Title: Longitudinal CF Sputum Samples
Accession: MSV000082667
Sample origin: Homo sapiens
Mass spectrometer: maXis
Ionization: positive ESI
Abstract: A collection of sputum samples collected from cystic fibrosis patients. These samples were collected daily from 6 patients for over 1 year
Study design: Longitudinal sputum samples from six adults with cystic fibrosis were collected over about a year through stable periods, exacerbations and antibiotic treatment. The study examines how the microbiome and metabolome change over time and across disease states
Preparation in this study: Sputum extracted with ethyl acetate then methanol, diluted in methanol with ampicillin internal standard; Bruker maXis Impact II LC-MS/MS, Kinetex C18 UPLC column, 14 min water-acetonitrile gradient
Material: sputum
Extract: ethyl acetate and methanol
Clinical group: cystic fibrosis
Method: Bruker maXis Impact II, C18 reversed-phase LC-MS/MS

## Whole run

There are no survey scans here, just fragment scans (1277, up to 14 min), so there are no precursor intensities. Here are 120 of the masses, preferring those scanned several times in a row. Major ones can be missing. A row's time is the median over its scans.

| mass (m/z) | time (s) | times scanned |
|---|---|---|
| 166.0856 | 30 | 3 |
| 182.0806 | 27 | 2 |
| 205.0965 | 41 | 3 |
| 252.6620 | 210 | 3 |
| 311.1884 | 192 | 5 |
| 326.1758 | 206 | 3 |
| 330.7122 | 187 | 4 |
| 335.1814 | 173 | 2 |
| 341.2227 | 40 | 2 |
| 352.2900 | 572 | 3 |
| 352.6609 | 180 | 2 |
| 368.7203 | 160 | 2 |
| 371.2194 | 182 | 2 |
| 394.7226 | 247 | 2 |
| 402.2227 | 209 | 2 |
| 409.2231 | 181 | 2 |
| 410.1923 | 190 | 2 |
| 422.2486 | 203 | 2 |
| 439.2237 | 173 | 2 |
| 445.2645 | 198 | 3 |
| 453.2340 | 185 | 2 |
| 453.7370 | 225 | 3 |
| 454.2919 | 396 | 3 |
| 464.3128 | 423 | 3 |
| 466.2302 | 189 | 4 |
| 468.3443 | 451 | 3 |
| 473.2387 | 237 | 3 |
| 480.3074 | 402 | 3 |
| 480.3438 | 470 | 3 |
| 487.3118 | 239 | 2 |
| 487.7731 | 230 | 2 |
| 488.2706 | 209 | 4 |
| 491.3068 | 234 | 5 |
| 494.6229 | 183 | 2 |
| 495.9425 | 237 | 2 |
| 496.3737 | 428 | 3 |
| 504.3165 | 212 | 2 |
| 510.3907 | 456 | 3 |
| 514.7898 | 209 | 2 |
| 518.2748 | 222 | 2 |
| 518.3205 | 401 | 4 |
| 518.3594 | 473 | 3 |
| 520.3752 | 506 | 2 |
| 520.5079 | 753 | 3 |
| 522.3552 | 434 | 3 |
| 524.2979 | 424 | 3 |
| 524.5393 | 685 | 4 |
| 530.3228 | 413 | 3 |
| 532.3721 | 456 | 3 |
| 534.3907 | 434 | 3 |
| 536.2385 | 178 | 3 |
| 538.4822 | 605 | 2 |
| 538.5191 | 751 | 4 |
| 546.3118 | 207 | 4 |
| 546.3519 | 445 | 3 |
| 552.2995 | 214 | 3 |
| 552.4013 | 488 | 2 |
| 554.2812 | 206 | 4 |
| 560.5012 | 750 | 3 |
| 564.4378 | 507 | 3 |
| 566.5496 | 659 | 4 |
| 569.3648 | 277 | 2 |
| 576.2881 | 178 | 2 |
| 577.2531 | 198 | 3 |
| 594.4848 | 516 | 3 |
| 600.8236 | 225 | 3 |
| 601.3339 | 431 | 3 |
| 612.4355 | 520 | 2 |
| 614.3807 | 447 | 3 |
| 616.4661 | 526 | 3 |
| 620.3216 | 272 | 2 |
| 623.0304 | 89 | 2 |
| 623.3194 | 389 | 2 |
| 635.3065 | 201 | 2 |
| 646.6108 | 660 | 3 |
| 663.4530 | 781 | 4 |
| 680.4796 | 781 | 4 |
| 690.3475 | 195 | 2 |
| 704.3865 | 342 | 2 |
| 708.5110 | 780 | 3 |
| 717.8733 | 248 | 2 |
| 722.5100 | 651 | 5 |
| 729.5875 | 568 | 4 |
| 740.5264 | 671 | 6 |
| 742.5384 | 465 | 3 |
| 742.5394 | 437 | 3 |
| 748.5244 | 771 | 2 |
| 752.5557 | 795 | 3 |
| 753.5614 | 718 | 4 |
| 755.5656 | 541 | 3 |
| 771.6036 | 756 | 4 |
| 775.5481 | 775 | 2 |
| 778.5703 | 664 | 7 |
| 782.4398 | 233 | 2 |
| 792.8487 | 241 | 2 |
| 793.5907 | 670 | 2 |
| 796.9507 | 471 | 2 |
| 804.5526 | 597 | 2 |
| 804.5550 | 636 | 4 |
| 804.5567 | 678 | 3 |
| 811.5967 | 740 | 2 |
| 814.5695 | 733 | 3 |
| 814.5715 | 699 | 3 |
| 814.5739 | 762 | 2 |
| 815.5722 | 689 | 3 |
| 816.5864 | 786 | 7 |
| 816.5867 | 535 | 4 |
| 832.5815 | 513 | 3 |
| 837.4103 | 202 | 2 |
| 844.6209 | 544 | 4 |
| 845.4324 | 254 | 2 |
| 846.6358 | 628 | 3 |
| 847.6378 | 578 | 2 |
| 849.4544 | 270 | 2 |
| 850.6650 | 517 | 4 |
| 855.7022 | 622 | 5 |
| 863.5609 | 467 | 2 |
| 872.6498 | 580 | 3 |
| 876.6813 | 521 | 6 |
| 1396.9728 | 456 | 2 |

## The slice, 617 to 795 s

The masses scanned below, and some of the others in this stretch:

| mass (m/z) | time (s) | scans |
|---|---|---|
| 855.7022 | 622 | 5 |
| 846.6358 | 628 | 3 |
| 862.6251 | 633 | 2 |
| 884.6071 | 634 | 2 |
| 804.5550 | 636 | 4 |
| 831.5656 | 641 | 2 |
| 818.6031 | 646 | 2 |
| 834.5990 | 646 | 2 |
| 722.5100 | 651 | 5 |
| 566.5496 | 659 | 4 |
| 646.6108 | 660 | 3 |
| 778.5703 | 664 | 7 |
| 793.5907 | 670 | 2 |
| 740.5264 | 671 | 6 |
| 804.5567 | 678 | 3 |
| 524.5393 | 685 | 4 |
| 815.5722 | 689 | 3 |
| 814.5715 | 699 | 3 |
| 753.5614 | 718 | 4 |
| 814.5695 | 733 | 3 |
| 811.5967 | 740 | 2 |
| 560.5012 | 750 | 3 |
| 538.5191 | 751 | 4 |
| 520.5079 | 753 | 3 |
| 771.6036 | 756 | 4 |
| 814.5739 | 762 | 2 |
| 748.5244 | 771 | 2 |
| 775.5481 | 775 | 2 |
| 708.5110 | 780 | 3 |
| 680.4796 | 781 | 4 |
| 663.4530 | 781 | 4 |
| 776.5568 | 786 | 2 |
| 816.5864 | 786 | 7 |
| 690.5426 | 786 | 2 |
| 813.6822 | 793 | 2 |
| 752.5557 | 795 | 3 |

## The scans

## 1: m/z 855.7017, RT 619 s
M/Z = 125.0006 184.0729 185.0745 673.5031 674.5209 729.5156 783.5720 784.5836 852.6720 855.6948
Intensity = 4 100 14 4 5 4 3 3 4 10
A weak lead: PC O-42:3, C50H96NO7P, [M+H]+. What was isolated is the M+1 isotope of that ion. Confidence 0.68.

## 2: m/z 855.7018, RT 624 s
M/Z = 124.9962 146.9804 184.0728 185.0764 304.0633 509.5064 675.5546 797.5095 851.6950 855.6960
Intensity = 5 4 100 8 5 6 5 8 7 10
A weak lead: PC O-42:3, C50H96NO7P, [M+H]+. What was isolated is the M+1 isotope of that ion. Confidence 0.52.

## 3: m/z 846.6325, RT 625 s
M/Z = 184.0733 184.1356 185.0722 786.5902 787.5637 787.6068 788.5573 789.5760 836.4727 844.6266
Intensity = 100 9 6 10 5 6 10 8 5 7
A weak lead: PC O-42:7, C50H88NO7P, [M+H]+. A better scan would help confirm this. Confidence 0.67.
Peak assignments:
786.5902 C48H83O6P+•
787.5637 C47H80O7P+ (loss of C3H9N)
788.5573 C46H79NO7P+ (loss of C4H10)
789.5760 C47H82O7P+ (loss of C3H7N)

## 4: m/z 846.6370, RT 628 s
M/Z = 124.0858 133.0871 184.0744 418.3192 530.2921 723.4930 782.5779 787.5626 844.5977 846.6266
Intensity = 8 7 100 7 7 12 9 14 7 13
Probably PC O-42:7, C50H88NO7P, as [M+H]+. Confidence 0.76.
Peak assignments:
782.5779 C48H81NO5P+
787.5626 C47H80O7P+ (loss of C3H9N)
846.6266 precursor

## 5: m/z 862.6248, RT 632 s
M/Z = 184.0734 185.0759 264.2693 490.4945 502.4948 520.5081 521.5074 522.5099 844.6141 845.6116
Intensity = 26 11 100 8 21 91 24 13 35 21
Composition C46H88NO13+; not identified further. A better scan would help confirm this.

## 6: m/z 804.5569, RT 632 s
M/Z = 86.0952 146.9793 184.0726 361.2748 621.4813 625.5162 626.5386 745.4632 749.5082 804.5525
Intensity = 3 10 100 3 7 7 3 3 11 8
Ion C46H79NO8P+, likely [M+H]+ of C46H78NO8P; structure open. A better scan would help confirm this. Confidence 0.85.
Peak assignments:
621.4813 C34H70O7P+ (loss of C12H9NO)
749.5082 C43H74O8P+ (loss of C3H5N)
804.5525 precursor

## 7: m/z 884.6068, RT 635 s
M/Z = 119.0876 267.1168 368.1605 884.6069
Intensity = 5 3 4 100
Composition C46H87NNaO13+; not identified further. Another ion of the same compound would help confirm this. Confidence 0.98.
Peak assignments:
267.1168 C21H15+
884.6069 precursor

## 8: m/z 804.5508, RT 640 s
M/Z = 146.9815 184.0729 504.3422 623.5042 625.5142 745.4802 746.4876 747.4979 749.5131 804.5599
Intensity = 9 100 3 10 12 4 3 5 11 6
Probably PC 38:7, C46H78NO8P, as [M+H]+. Confidence 0.88.
Peak assignments:
623.5042 C44H65NO+•
745.4802 C43H70O8P+ (loss of C3H9N)
749.5131 C46H72NO5P+•

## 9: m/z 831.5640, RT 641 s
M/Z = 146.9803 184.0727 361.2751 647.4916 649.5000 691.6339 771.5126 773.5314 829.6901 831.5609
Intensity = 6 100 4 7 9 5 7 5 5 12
A weak lead: PE 42:9, C47H76NO8P, [M+NH4]+. Confidence 0.54.

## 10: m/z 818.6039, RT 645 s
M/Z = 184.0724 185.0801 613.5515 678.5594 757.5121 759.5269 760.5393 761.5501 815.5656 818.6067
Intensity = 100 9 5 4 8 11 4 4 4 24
Ion C48H85NO7P+, likely [M+H]+ of C48H84NO7P; structure open. Confidence 0.79. Likely class: Glycerophospholipids. A better scan would help confirm this.
Peak assignments:
185.0801 C9H13O4+
613.5515 C41H73O3+
759.5269 C45H76O7P+ (loss of C3H9N)
818.6067 precursor

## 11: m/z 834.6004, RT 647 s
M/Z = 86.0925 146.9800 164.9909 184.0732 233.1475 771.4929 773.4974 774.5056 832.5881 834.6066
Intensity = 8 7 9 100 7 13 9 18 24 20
Ion C48H85NO8P+, likely [M+H]+ of C48H84NO8P; structure open. Confidence 1.00.

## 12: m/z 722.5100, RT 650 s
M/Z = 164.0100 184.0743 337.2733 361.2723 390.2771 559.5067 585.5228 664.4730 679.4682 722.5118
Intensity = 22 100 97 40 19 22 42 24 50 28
Tentative composition C39H74NNaO7P+. Confidence 0.69. Likely class: Glycerophospholipids.
Peak assignments:
337.2733 C21H37O3+
361.2723 C23H37O3+
390.2771 C27H36NO+
559.5067 C37H67O3+ (loss of C2H7NNaO4P)
722.5118 precursor

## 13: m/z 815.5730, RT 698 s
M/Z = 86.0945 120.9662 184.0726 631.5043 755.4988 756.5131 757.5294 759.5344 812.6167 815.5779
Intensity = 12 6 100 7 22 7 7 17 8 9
Tentative composition C48H81NO7P+. What was isolated is the M+1 isotope of that ion. Confidence 0.59.

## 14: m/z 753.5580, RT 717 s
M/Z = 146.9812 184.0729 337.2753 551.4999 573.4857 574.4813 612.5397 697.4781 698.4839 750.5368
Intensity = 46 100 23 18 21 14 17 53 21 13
Tentative composition C43H79NO7P+. What was isolated is the M+1 isotope of that ion. Confidence 0.61.

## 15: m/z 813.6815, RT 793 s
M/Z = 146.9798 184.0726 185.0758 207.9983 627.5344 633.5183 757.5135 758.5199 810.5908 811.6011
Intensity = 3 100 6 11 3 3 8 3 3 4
Ion C47H94N2O6P+, likely [M+H]+ of C47H93N2O6P; structure open. Confidence 0.90.

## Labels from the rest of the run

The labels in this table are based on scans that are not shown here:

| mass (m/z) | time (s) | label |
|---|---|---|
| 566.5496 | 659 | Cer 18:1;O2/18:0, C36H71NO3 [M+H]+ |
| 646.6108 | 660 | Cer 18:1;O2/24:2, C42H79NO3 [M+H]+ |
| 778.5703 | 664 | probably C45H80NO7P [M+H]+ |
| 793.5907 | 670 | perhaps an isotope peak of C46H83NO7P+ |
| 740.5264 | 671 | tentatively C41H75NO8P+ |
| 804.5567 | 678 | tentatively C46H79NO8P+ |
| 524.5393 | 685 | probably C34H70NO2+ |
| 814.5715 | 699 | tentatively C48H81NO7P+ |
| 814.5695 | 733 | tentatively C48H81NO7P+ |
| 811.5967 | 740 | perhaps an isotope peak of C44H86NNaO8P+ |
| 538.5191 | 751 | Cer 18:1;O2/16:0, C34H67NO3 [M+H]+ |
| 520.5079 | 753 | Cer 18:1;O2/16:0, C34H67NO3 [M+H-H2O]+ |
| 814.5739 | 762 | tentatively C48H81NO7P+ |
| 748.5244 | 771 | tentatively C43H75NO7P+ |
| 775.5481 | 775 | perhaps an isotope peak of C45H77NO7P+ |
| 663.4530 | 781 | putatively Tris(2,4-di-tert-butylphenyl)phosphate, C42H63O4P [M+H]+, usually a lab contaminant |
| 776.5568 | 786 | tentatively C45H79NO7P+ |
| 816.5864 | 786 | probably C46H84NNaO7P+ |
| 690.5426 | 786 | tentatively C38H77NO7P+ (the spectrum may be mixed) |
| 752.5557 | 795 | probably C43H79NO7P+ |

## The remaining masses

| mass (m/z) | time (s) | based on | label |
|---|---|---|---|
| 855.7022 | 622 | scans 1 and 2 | perhaps an isotope peak of C50H97NO7P+ |
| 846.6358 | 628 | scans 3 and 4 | likely PC O-42:7, C50H88NO7P [M+H]+ |
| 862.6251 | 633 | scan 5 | probably C46H88NO13+ |
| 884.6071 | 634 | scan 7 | probably C46H87NNaO13+ |
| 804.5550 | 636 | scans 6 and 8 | likely PC 38:7, C46H78NO8P [M+H]+ |
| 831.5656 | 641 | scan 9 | tentatively PE 42:9, C47H76NO8P [M+NH4]+ |
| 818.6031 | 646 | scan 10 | probably C48H84NO7P [M+H]+ |
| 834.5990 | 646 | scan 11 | probably C48H84NO8P [M+H]+ |
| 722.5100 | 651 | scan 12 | tentatively C39H74NNaO7P+ |
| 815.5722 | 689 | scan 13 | perhaps an isotope peak of C48H81NO7P+ |
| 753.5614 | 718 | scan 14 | perhaps an isotope peak of C43H79NO7P+ |
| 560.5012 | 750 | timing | probably [M+Na]+ of the molecule that gives 538.5191 (Cer 18:1;O2/16:0) |
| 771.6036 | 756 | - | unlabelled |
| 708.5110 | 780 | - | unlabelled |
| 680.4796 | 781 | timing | probably [M+NH4]+ of the molecule that gives 663.4530 (putatively Tris(2,4-di-tert-butylphenyl)phosphate), usually a lab contaminant |
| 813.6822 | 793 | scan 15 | probably C47H93N2O6P [M+H]+ |

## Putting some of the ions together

- At 751 s, 2 masses probably come from one molecule, Cer 18:1;O2/16:0 (C34H67NO3): 538.5191 [M+H]+ and 560.5012 [M+Na]+.
- At 781 s, 2 masses probably come from one molecule, putatively Tris(2,4-di-tert-butylphenyl)phosphate (C42H63O4P), usually a lab contaminant: 663.4530 [M+H]+ and 680.4796 [M+NH4]+.